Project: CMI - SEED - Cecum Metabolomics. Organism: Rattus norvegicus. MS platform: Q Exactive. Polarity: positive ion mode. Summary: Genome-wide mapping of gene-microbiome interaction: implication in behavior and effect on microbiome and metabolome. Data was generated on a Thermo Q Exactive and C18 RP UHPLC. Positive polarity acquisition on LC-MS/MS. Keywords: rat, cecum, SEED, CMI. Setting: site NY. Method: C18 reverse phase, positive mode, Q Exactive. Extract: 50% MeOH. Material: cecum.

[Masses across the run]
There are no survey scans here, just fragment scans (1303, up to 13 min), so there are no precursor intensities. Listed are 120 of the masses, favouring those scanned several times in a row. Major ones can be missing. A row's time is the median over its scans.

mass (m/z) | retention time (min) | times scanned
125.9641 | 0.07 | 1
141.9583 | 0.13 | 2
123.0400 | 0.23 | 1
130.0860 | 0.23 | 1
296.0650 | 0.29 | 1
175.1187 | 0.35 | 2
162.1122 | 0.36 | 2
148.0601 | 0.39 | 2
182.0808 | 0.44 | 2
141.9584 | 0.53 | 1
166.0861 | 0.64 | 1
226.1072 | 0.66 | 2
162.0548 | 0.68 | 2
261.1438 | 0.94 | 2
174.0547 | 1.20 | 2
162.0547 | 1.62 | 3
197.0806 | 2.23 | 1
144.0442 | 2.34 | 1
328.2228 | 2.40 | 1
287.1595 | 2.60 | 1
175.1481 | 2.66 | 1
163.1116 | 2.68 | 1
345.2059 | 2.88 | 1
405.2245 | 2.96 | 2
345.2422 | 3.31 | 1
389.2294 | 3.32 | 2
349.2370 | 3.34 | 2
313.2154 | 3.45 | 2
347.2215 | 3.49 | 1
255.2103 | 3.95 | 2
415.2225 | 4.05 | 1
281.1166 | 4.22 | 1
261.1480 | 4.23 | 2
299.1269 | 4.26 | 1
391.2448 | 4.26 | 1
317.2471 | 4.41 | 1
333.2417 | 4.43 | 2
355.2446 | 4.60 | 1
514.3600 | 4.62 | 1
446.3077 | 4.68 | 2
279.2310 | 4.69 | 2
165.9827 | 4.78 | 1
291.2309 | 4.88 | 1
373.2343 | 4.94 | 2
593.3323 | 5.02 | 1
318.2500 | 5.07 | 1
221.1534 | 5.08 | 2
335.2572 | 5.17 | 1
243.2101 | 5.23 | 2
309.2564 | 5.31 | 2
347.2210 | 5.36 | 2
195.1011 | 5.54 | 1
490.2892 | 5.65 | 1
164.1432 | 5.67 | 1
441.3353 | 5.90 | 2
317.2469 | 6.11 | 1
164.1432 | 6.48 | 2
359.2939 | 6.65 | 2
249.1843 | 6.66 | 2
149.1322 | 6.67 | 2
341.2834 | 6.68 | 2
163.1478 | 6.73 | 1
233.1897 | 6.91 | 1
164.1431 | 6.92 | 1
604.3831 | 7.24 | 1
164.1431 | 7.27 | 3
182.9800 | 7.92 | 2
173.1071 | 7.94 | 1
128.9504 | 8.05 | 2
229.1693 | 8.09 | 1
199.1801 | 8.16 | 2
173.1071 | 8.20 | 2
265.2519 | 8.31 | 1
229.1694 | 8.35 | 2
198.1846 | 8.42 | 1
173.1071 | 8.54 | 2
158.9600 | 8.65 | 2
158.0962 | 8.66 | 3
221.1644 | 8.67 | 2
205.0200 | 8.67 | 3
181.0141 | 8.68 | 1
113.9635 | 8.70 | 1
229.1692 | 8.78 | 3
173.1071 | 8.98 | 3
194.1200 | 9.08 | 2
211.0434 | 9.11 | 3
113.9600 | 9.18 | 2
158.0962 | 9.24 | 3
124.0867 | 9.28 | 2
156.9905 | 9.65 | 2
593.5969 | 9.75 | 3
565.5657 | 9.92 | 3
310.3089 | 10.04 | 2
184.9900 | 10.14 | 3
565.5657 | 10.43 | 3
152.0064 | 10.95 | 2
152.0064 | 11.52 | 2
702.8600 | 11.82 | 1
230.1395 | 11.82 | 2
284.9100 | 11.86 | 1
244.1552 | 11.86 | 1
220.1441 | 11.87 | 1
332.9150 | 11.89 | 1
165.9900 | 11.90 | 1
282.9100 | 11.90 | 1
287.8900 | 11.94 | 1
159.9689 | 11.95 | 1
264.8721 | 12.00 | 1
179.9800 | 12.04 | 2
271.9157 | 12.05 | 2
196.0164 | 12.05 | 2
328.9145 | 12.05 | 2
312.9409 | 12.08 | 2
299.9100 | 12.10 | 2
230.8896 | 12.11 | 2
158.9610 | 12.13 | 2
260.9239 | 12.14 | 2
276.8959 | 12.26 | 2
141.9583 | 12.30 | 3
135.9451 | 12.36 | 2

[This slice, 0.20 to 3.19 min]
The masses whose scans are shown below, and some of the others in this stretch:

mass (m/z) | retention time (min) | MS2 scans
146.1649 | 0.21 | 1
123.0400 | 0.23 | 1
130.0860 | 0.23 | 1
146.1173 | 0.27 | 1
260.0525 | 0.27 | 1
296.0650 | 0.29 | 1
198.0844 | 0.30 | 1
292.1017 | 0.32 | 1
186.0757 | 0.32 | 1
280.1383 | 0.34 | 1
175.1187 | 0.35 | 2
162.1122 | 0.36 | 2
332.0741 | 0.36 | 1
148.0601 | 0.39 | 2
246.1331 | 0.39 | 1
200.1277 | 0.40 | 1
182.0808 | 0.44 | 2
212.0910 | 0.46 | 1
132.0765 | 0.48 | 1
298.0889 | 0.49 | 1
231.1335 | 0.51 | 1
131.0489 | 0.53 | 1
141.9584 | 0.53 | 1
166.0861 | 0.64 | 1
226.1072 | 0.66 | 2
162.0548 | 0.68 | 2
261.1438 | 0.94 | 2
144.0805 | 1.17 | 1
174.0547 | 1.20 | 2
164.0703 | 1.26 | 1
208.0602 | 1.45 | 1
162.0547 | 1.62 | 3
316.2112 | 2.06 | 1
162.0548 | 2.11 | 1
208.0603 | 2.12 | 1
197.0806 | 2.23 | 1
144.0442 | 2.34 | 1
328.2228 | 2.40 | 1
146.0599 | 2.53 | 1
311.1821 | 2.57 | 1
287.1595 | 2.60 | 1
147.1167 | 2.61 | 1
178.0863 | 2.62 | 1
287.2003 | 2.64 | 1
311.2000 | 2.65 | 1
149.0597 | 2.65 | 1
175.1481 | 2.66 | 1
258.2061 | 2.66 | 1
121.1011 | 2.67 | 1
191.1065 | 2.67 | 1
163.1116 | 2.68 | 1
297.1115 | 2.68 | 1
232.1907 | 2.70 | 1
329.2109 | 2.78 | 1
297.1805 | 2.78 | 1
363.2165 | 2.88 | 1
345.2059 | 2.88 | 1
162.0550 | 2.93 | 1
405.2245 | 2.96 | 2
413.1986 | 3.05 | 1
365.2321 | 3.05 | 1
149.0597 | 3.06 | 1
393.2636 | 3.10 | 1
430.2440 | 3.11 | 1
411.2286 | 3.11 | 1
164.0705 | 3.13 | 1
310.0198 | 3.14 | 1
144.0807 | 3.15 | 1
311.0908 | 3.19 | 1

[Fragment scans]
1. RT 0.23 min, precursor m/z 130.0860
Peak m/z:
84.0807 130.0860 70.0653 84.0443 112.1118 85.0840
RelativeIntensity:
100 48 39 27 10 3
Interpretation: Level 3: related to the [M+H]+ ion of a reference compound, CCNC(CC(=O)O)C(=O)O, with -O2 (-31.9898 Da). Ion C6H12NO2+, neutral C6H11NO2. The link is tentative.
Fragment ions: 70.0653 C4H8N+ (loss of C2H4O2) | 84.0807 C5H10N+ (loss of CH2O2) | 130.0860 C6H12NO2+ precursor

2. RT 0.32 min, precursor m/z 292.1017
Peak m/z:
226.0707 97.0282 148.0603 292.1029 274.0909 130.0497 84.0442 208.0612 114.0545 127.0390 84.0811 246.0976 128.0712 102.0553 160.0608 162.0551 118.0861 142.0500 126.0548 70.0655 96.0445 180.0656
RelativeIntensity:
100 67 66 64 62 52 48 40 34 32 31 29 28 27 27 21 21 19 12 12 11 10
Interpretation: The ion is C11H18NO8+. Confidence 1.00. Class: Carboxylic acids and derivatives.
Fragment ions: 70.0655 C4H8N+ | 84.0442 C4H6NO+ | 84.0811 C5H10N+ | 96.0445 C5H6NO+ | 97.0282 C5H5O2+ | 102.0553 C4H8NO2+ | 114.0545 C5H8NO2+ | 118.0861 C5H12NO2+ | 126.0548 C6H8NO2+ | 127.0390 C6H7O3+ | 128.0712 C6H10NO2+ | 130.0497 C5H8NO3+ | 142.0500 C6H8NO3+ | 148.0603 C5H10NO4+ | 160.0608 C6H10NO4+ | 162.0551 C9H8NO2+ | 180.0656 C9H10NO3+ | 226.0707 C10H12NO5+ | 246.0976 C10H16NO6+ (loss of CH2O2) | 274.0909 C11H16NO7+ (loss of H2O) | 292.1029 C11H18NO8+ precursor

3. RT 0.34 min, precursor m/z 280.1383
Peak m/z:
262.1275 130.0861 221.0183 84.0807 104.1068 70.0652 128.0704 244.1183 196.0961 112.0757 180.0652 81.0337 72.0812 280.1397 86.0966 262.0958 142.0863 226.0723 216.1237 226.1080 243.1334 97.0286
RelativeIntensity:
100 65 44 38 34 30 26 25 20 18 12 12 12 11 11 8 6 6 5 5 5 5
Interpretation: C11H22NO7+; most likely C11H21NO7 as [M+H]+. No structure assigned. Confidence 0.96.
Fragment ions: 70.0652 C4H8N+ | 72.0812 C4H10N+ | 81.0337 C5H5O+ | 84.0807 C5H10N+ | 86.0966 C5H12N+ | 97.0286 C5H5O2+ | 104.1068 C5H14NO+ | 112.0757 C6H10NO+ | 128.0704 C6H10NO2+ | 130.0861 C6H12NO2+ | 142.0863 C7H12NO2+ | 180.0652 C9H10NO3+ | 196.0961 C10H14NO3+ | 244.1183 C11H18NO5+ (loss of 2 H2O) | 262.1275 C11H20NO6+ (loss of H2O) | 280.1397 C11H22NO7+ precursor
Candidates for C11H21NO7 [M+H]+, with the chance of each: 0.08 O=C(O)CCCCNCC(=O)C(O)C(O)C(O)CO | 0.05 CC(C)C(NC(C=O)C(O)C(O)C(O)CO)C(=O)O | 0.03 CC(C)C(NCC(=O)C(O)C(O)C(O)CO)C(=O)O | 0.84 something else

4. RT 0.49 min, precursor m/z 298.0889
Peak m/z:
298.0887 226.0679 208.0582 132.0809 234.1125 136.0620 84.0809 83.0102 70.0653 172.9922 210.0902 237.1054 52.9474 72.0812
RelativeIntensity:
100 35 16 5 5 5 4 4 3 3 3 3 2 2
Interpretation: C11H17NNaO7+; most likely C11H17NO7 as [M+Na]+. No structure assigned. Confidence 0.93.
Fragment ions: 70.0653 C4H8N+ | 72.0812 C4H10N+ | 83.0102 C2H4NaO2+ | 84.0809 C5H10N+ | 132.0809 C9H10N+ | 208.0582 C8H11NNaO4+ (loss of C3H6O3) | 226.0679 C8H13NNaO5+ (loss of C3H4O2) | 298.0887 C11H17NNaO7+ precursor
Candidates for C11H17NO7 [M+Na]+, with the chance of each: 0.48 CC(O)=NC1C2OCC(O2)C(O)C1OC(C)C(=O)O | 0.05 CC(=O)NC1C2COC(O2)C(O)C1OC(C)C(=O)O | 0.47 something else

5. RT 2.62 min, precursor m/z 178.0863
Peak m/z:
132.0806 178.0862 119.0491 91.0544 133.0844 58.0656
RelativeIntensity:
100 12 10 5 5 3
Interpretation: C10H12NO2+; most likely C10H11NO2 as [M+H]+. No structure assigned. Confidence 0.95.
Fragment ions: 91.0544 C7H7+ (loss of C3H5NO2) | 119.0491 C8H7O+ (loss of C2H5NO) | 132.0806 C9H10N+ (loss of CH2O2) | 178.0862 C10H12NO2+ precursor
Candidates for C10H11NO2 [M+H]+, with the chance of each: 0.12 1,2,3,4-Tetrahydroisoquinoline-3-carboxylic acid, O=C(O)C1Cc2ccccc2CN1 | 0.03 O=C(O)C1NCCc2ccccc21 | 0.85 something else

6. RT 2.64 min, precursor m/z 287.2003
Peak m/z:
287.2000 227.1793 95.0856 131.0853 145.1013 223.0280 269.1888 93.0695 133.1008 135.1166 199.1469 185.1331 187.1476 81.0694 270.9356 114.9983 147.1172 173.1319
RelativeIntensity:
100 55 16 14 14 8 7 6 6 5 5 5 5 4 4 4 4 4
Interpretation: The ion is C19H27O2+. Confidence 0.99.
Fragment ions: 81.0694 C6H9+ | 93.0695 C7H9+ | 95.0856 C7H11+ | 131.0853 C10H11+ | 133.1008 C10H13+ | 135.1166 C10H15+ | 145.1013 C11H13+ | 147.1172 C11H15+ | 173.1319 C13H17+ | 185.1331 C14H17+ | 187.1476 C14H19+ | 199.1469 C15H19+ (loss of C4H8O2) | 227.1793 C17H23+ (loss of C2H4O2) | 269.1888 C19H25O+ (loss of H2O) | 287.2000 C19H27O2+ precursor

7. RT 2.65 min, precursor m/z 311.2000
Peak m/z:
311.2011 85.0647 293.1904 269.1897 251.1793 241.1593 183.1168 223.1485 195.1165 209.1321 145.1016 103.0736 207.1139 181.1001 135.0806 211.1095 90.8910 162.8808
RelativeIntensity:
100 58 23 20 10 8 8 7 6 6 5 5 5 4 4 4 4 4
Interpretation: The ion is C21H27O2+. Confidence 0.99.
Fragment ions: 85.0647 C5H9O+ | 135.0806 C9H11O+ | 145.1016 C11H13+ | 181.1001 C14H13+ | 183.1168 C14H15+ | 195.1165 C15H15+ | 209.1321 C16H17+ | 223.1485 C17H19+ (loss of C4H8O2) | 251.1793 C19H23+ (loss of C2H4O2) | 269.1897 C19H25O+ (loss of C2H2O) | 293.1904 C21H25O+ (loss of H2O) | 311.2011 C21H27O2+ precursor
Candidates, with the chance of each: 0.26 CC(=O)C1CC=C2C3=C(CCC21C)C1(C)CCC(=O)C=C1CC3 as [M+H]+ | 0.09 CC(=O)C1CCC2C3C=CC4=CC(=O)CCC4(C)C3C(O)CC12C as [M+H-H2O]+ | 0.08 12ss-Hydroxy-pregna-4,6-dien-3,20-dion, CC(=O)C1CCC2C3C=CC4=CC(=O)CCC4(C)C3CC(O)C12C as [M+H-H2O]+ | 0.57 something else

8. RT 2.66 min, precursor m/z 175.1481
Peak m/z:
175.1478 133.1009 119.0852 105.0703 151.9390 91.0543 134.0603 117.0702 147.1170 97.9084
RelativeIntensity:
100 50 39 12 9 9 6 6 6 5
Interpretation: The ion is C13H19+. Confidence 1.00.
Fragment ions: 91.0543 C7H7+ (loss of C6H12) | 105.0703 C8H9+ (loss of C5H10) | 117.0702 C9H9+ (loss of C4H10) | 119.0852 C9H11+ (loss of C4H8) | 133.1009 C10H13+ (loss of C3H6) | 147.1170 C11H15+ (loss of C2H4) | 175.1478 C13H19+ precursor
Candidates for C13H20O [M+H-H2O]+, with the chance of each: 0.12 2,5,5-trimethyl-1,3,6,7-tetrahydronaphthalen-2-ol, CC1(O)CC=C2C(=CCCC2(C)C)C1 | 0.03 CC1=CC2=CC(O)CC(C)(C)C2CC1 (in silico) | 0.85 something else

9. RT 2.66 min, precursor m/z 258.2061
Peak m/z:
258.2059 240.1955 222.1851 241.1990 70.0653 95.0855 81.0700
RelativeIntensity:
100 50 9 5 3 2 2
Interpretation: C14H28NO3+; most likely C14H27NO3 as [M+H]+. No structure assigned. Confidence 0.95.
Fragment ions: 70.0653 C4H8N+ | 95.0855 C7H11+ | 222.1851 C14H24NO+ (loss of 2 H2O) | 240.1955 C14H26NO2+ (loss of H2O) | 258.2059 C14H28NO3+ precursor
Candidates for C14H27NO3 [M+H]+, with the chance of each: 0.21 CC1NC(CCCCCCCC(=O)O)CCC1O | 0.79 something else

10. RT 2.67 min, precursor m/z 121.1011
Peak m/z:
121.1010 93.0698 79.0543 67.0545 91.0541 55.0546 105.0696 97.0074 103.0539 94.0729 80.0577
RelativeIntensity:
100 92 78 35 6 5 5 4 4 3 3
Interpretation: The ion is C9H13+. Confidence 1.00.
Fragment ions: 55.0546 C4H7+ (loss of C5H6) | 67.0545 C5H7+ (loss of C4H6) | 79.0543 C6H7+ (loss of C3H6) | 91.0541 C7H7+ (loss of C2H6) | 93.0698 C7H9+ (loss of C2H4) | 105.0696 C8H9+ (loss of CH4) | 121.1010 C9H13+ precursor

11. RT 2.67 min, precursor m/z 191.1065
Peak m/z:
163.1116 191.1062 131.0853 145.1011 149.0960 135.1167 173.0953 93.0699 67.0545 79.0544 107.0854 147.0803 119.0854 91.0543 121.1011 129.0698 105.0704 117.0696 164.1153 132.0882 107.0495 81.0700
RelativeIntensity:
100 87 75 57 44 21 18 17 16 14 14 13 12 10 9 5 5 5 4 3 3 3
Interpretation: The ion is C12H15O2+. Confidence 1.00.
Fragment ions: 67.0545 C5H7+ | 79.0544 C6H7+ | 91.0543 C7H7+ | 93.0699 C7H9+ (loss of C5H6O2) | 105.0704 C8H9+ (loss of C4H6O2) | 107.0854 C8H11+ (loss of C4H4O2) | 117.0696 C9H9+ (loss of C3H6O2) | 119.0854 C9H11+ (loss of C3H4O2) | 121.1011 C9H13+ (loss of C3H2O2) | 129.0698 C10H9+ (loss of C2H6O2) | 131.0853 C10H11+ (loss of C2H4O2) | 135.1167 C10H15+ (loss of C2O2) | 145.1011 C11H13+ (loss of CH2O2) | 147.0803 C10H11O+ (loss of C2H4O) | 149.0960 C10H13O+ (loss of C2H2O) | 163.1116 C11H15O+ (loss of CO) | 173.0953 C12H13O+ (loss of H2O) | 191.1062 C12H15O2+ precursor

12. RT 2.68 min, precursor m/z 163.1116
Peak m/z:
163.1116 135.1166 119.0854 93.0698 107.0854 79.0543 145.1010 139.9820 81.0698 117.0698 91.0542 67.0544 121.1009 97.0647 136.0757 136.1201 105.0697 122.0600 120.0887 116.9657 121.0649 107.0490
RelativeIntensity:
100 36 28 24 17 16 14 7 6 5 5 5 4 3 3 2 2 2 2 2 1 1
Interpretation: The ion is C11H15O+. Confidence 1.00.
Fragment ions: 67.0544 C5H7+ (loss of C6H8O) | 79.0543 C6H7+ (loss of C5H8O) | 81.0698 C6H9+ (loss of C5H6O) | 91.0542 C7H7+ (loss of C4H8O) | 93.0698 C7H9+ (loss of C4H6O) | 97.0647 C6H9O+ (loss of C5H6) | 105.0697 C8H9+ (loss of C3H6O) | 107.0854 C8H11+ (loss of C3H4O) | 117.0698 C9H9+ (loss of C2H6O) | 119.0854 C9H11+ (loss of C2H4O) | 121.1009 C9H13+ (loss of C2H2O) | 135.1166 C10H15+ (loss of CO) | 145.1010 C11H13+ (loss of H2O) | 163.1116 C11H15O+ precursor

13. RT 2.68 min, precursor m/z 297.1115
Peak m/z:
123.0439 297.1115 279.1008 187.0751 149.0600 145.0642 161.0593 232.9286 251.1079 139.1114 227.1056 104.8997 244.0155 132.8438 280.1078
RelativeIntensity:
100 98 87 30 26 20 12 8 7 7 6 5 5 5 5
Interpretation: The ion is C18H17O4+. Confidence 1.00.
Fragment ions: 123.0439 C7H7O2+ | 145.0642 C10H9O+ | 149.0600 C9H9O2+ | 161.0593 C10H9O2+ | 187.0751 C12H11O2+ | 227.1056 C15H15O2+ (loss of C3H2O2) | 279.1008 C18H15O3+ (loss of H2O) | 297.1115 C18H17O4+ precursor

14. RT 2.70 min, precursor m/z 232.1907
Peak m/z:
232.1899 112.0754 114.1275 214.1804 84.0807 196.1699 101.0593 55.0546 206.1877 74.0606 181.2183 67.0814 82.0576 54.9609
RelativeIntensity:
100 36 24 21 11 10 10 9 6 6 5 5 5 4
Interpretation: C12H26NO3+; most likely C12H25NO3 as [M+H]+. No structure assigned. Confidence 0.96.
Fragment ions: 55.0546 C4H7+ | 74.0606 C3H8NO+ | 84.0807 C5H10N+ | 101.0593 C5H9O2+ | 112.0754 C6H10NO+ | 114.1275 C7H16N+ | 196.1699 C12H22NO+ (loss of 2 H2O) | 214.1804 C12H24NO2+ (loss of H2O) | 232.1899 C12H26NO3+ precursor

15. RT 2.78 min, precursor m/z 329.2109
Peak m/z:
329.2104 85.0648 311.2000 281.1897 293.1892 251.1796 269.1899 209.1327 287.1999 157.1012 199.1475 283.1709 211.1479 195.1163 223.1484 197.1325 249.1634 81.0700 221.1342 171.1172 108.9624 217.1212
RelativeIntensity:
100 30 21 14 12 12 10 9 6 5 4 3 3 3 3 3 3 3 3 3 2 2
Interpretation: The ion is C21H29O3+. Confidence 1.00.
Fragment ions: 81.0700 C6H9+ | 85.0648 C5H9O+ | 157.1012 C12H13+ | 171.1172 C13H15+ | 195.1163 C15H15+ | 197.1325 C15H17+ | 199.1475 C15H19+ | 209.1327 C16H17+ | 211.1479 C16H19+ | 217.1212 C14H17O2+ | 223.1484 C17H19+ | 249.1634 C19H21+ | 251.1796 C19H23+ (loss of C2H6O3) | 269.1899 C19H25O+ (loss of C2H4O2) | 281.1897 C20H25O+ (loss of CH4O2) | 287.1999 C19H27O2+ (loss of C2H2O) | 293.1892 C21H25O+ (loss of 2 H2O) | 311.2000 C21H27O2+ (loss of H2O) | 329.2104 C21H29O3+ precursor

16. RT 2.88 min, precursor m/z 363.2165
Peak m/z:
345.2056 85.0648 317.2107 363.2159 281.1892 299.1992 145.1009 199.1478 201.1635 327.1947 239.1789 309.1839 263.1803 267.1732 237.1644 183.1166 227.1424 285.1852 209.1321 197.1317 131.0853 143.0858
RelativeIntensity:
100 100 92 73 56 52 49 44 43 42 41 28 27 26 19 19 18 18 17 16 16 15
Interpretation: C21H31O5+; most likely C21H30O5 as [M+H]+. No structure assigned. Confidence 0.91. Class: Steroids and steroid derivatives.
Fragment ions: 85.0648 C5H9O+ | 131.0853 C10H11+ | 143.0858 C11H11+ | 145.1009 C11H13+ | 183.1166 C14H15+ | 197.1317 C15H17+ | 199.1478 C15H19+ | 201.1635 C15H21+ | 227.1424 C16H19O+ | 239.1789 C18H23+ | 267.1732 C19H23O+ | 281.1892 C20H25O+ | 285.1852 C19H25O2+ (loss of C2H6O3) | 299.1992 C20H27O2+ (loss of CH2O2 + H2O) | 309.1839 C21H25O2+ (loss of 3 H2O) | 317.2107 C20H29O3+ (loss of CH2O2) | 327.1947 C21H27O3+ (loss of 2 H2O) | 345.2056 C21H29O4+ (loss of H2O) | 363.2159 C21H31O5+ precursor
Candidates for C21H30O5 [M+H]+, with the chance of each: 0.10 5beta-Dihydroaldosterone, CC12CCC(=O)CC1CCC1C2C(O)CC2(C=O)C(C(=O)CO)CCC12 | 0.05 CC(=O)C1CCC2C3CCC4CC(=O)CCC4(C)C3C(O)CC12C(=O)O | 0.85 something else

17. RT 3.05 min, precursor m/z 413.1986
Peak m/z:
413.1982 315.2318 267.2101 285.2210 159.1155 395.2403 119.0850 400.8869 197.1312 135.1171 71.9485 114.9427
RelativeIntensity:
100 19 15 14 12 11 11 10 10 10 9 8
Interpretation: Best ion formula, uncertain: C21H33O6S+. This scan alone may not settle the call. Confidence 0.69.
Fragment ions: 119.0850 C9H11+ | 135.1171 C10H15+ | 197.1312 C15H17+ | 267.2101 C20H27+ | 285.2210 C20H29O+ | 315.2318 C21H31O2+ (loss of H2O4S) | 413.1982 C21H33O6S+ precursor
Candidates for C21H32O6S [M+H]+, with the chance of each: 0.11 CC12CCC(OS(=O)(=O)O)CC1=CCC1C2CCC2(C)C(C(=O)CO)CCC12 | 0.03 CC(=O)C1CCC2C3CCC4CC(O)CC5(OS(=O)(=O)O5)C4(C)C3CCC12C | 0.03 CC(=O)C1CCC2C3CC(=O)C4CC(OS(=O)(=O)O)CCC4(C)C3CCC12C | 0.83 something else

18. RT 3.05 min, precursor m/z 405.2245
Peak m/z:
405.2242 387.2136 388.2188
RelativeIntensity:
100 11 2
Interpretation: C21H34NaO6+; most likely C21H34O6 as [M+Na]+. No structure assigned. Confidence 0.98.
Fragment ions: 387.2136 C21H32NaO5+ (loss of H2O) | 405.2242 C21H34NaO6+ precursor
Candidates for C21H34O6 [M+Na]+, with the chance of each: 0.16 Sarcostin, CC(O)C1(O)CCC2(O)C3(O)CC=C4CC(O)CCC4(C)C3CC(O)C12C | 0.03 CC(O)C1(O)CCC2(O)C3CC=C4CC(O)CCC4(C)C3C(O)C2(O)C1C | 0.81 something else

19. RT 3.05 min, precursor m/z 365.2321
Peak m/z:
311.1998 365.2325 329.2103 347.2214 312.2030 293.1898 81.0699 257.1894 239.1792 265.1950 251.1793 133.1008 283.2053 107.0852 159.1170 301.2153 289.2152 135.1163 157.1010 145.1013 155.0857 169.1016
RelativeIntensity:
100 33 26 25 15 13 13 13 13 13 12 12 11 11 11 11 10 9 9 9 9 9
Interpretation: C21H33O5+; most likely C21H32O5 as [M+H]+. No structure assigned. Confidence 0.86.
Fragment ions: 81.0699 C6H9+ | 107.0852 C8H11+ | 133.1008 C10H13+ | 135.1163 C10H15+ | 145.1013 C11H13+ | 155.0857 C12H11+ | 157.1010 C12H13+ | 159.1170 C12H15+ | 169.1016 C13H13+ | 239.1792 C18H23+ | 251.1793 C19H23+ | 257.1894 C18H25O+ | 265.1950 C20H25+ | 283.2053 C20H27O+ | 289.2152 C19H29O2+ (loss of C2H4O3) | 293.1898 C21H25O+ | 301.2153 C20H29O2+ (loss of CH2O2 + H2O) | 311.1998 C21H27O2+ (loss of 3 H2O) | 329.2103 C21H29O3+ (loss of 2 H2O) | 347.2214 C21H31O4+ (loss of H2O) | 365.2325 C21H33O5+ precursor
Candidates for C21H32O5 [M+H]+, with the chance of each: 0.27 3a,11b,21-Trihydroxy-20-oxo-5b-pregnan-18-al, CC12CCC(O)CC1CCC1C2C(O)CC2(C=O)C(C(=O)CO)CCC12 | 0.16 Tetrahydrocortisone, CC12CCC(O)CC1CCC1C2C(=O)CC2(C)C1CCC2(O)C(=O)CO | 0.05 Tetrahydroaldosterone, CC12CCC(O)CC1CCC1C2C2CC3(C(O)O2)C(C(=O)CO)CCC13 | 0.52 something else

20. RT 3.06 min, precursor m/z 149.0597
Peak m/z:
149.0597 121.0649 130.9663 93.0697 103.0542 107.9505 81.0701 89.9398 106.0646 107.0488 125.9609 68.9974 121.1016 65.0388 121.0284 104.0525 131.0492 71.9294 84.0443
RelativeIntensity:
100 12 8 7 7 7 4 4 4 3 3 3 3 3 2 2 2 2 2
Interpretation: The ion is C9H9O2+. Confidence 1.00.
Fragment ions: 65.0388 C5H5+ (loss of C4H4O2) | 68.9974 C3HO2+ (loss of C6H8) | 93.0697 C7H9+ (loss of C2O2) | 103.0542 C8H7+ (loss of CH2O2) | 107.0488 C7H7O+ (loss of C2H2O) | 121.0284 C7H5O2+ (loss of C2H4) | 121.0649 C8H9O+ (loss of CO) | 131.0492 C9H7O+ (loss of H2O) | 149.0597 C9H9O2+ precursor

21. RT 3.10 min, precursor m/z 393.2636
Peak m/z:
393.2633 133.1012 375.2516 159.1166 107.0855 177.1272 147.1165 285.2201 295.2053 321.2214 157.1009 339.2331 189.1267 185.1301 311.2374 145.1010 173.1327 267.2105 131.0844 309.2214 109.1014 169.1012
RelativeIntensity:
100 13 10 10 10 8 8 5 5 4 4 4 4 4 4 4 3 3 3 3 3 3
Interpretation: Best ion formula, uncertain: C23H37O5+. Confidence 0.67.
Fragment ions: 107.0855 C8H11+ | 109.1014 C8H13+ | 131.0844 C10H11+ | 133.1012 C10H13+ | 145.1010 C11H13+ | 147.1165 C11H15+ | 157.1009 C12H13+ | 159.1166 C12H15+ | 169.1012 C13H13+ | 173.1327 C13H17+ | 177.1272 C12H17O+ | 189.1267 C13H17O+ | 267.2105 C20H27+ | 285.2201 C20H29O+ | 295.2053 C21H27O+ | 309.2214 C22H29O+ | 311.2374 C22H31O+ | 321.2214 C23H29O+ | 375.2516 C23H35O4+ (loss of H2O) | 393.2633 C23H37O5+ precursor
Candidates for C23H36O5 [M+H]+, with the chance of each: 0.06 CC1=C2C(O)C(=O)C3(C)C(C)CC4OCC4(C)C3C(C)C(O)(CC1O)C2(C)C | 0.06 CC1=C2C(O)C(=O)C3(C)C(O)CC4OCC4(C)C3C(C)C(O)(CC1C)C2(C)C | 0.03 CC1=C2C(C)C(=O)C3(C)C(C)CC4OCC4(O)C3C(O)C(O)(CC1C)C2(C)C | 0.03 CC1=C2C(C)C(=O)C3(C)C(O)CC4OCC4(C)C3C(C)C(O)(CC1O)C2(C)C | 0.82 something else

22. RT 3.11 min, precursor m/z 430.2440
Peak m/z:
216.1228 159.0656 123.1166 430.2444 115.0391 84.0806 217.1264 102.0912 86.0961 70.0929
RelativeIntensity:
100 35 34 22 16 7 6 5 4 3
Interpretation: [M+H]+ of C21H35NO8, probably COC(=O)CCC(=O)OCCN1C(C)(C)CC(OC(=O)CCC(=O)OC)CC1(C)C. Confidence 0.77. Class: Carboxylic acids and derivatives.
Fragment ions: 84.0806 C5H10N+ tetrahydropyridinium (piperidine type) | 102.0912 C5H12NO+ | 115.0391 C5H7O3+ (piece *C(=O)CCC(=O)OC) | 123.1166 C9H15+ | 159.0656 C7H11O4+ (piece *CCOC(=O)CCC(=O)OC) | 216.1228 C10H18NO4+ | 430.2444 C21H36NO8+ precursor
Candidates for C21H35NO8 [M+H]+, with the chance of each: 0.77 COC(=O)CCC(=O)OCCN1C(C)(C)CC(OC(=O)CCC(=O)OC)CC1(C)C | 0.23 something else

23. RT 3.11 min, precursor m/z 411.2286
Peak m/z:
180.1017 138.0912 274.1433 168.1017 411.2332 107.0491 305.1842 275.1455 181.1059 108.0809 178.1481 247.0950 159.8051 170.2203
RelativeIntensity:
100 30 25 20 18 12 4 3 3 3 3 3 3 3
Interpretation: C24H31N2O4+; most likely C24H30N2O4 as [M+H]+. No structure assigned. Confidence 0.88.
Fragment ions: 107.0491 C7H7O+ | 138.0912 C8H12NO+ | 168.1017 C9H14NO2+ | 180.1017 C10H14NO2+ | 274.1433 C16H20NO3+

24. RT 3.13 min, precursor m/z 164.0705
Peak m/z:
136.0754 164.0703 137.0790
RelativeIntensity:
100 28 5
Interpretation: Best ion formula, uncertain: C9H10NO2+. This scan alone may not settle the call. Confidence 0.80.
Fragment ions: 136.0754 C8H10NO+ (loss of CO) | 164.0703 C9H10NO2+ precursor

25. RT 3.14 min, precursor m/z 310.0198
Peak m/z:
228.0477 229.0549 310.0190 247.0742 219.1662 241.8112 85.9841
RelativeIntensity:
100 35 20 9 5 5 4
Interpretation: Best ion formula, uncertain: C13H12NO4S2+. Confidence 0.69.
Fragment ions: 228.0477 C13H10NOS+ (loss of H2O3S) | 229.0549 C13H11NOS+• | 310.0190 C13H12NO4S2+ precursor

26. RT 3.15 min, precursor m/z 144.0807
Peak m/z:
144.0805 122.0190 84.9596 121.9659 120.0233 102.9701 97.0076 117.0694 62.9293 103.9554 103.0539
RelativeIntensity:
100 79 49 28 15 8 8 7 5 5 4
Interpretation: Best ion formula, uncertain: C10H10N+. Another ion of the same compound would help confirm this. Much of the strong signal is not assigned to this ion.

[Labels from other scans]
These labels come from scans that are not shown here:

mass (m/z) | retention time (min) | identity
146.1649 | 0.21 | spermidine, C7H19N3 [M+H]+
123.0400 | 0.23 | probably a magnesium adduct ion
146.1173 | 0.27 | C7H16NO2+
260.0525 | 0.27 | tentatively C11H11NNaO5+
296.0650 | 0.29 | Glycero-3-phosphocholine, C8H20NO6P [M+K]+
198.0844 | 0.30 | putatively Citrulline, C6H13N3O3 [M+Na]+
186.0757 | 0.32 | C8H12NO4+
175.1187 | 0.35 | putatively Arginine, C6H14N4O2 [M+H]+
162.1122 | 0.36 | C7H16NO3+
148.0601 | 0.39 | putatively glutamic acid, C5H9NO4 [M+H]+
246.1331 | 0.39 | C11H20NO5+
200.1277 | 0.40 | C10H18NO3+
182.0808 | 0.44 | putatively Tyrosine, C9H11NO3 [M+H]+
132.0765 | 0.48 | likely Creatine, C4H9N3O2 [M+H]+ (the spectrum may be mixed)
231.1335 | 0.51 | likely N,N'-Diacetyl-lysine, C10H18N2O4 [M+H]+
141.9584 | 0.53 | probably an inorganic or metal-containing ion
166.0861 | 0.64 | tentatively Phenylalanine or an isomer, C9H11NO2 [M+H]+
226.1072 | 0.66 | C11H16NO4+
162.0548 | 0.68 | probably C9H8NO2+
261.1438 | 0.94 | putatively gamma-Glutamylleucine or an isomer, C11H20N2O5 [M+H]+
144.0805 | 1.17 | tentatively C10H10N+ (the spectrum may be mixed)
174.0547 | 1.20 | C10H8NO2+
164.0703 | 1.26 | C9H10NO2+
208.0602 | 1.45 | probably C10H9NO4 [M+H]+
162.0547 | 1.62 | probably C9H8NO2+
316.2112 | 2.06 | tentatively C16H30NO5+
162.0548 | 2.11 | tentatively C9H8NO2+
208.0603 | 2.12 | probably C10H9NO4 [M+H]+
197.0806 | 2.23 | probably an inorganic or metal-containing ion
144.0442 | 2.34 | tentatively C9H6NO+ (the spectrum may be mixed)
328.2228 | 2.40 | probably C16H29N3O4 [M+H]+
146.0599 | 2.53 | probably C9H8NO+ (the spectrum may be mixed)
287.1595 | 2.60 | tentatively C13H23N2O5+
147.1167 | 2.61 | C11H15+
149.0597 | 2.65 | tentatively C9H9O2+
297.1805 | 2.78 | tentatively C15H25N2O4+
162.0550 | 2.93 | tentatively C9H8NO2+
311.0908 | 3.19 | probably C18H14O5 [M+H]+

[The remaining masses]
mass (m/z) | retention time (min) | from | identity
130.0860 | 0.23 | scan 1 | probably C6H11NO2 [M+H]+
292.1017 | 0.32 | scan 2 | C11H18NO8+
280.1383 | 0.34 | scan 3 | probably C11H21NO7 [M+H]+
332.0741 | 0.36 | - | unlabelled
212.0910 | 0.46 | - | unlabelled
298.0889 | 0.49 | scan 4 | probably C11H17NO7 [M+Na]+
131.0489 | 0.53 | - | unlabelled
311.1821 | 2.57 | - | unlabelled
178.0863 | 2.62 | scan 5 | probably C10H11NO2 [M+H]+
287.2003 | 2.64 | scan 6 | C19H27O2+
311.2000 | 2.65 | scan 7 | C21H27O2+
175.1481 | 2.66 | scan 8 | C13H19+
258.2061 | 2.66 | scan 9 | probably C14H27NO3 [M+H]+
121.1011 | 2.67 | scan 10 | C9H13+
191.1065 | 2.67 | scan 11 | C12H15O2+
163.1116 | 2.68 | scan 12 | C11H15O+
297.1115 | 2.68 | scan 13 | C18H17O4+
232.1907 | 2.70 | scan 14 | probably C12H25NO3 [M+H]+
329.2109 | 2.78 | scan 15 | C21H29O3+
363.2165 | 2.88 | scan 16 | probably C21H30O5 [M+H]+
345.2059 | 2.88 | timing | probably [M+H-H2O]+ of the molecule that gives 363.2165 (C21H30O5)
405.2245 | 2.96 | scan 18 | probably C21H34O6 [M+Na]+
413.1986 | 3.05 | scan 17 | tentatively C21H33O6S+
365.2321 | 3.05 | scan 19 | probably C21H32O5 [M+H]+
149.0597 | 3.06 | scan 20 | C9H9O2+
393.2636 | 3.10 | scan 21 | tentatively C23H37O5+
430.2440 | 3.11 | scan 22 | likely COC(=O)CCC(=O)OCCN1C(C)(C)CC(OC(=O)CCC(=O)OC)CC1(C)C, C21H35NO8 [M+H]+, usually a lab contaminant
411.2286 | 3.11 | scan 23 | probably C24H30N2O4 [M+H]+
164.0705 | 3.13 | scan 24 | tentatively C9H10NO2+
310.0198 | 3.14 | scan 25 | tentatively C13H12NO4S2+
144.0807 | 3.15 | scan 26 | tentatively C10H10N+ (the spectrum may be mixed)

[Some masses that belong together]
- At 2.88 min, 2 masses probably come from one molecule, C21H30O5: 363.2165 [M+H]+ and 345.2059 [M+H-H2O]+.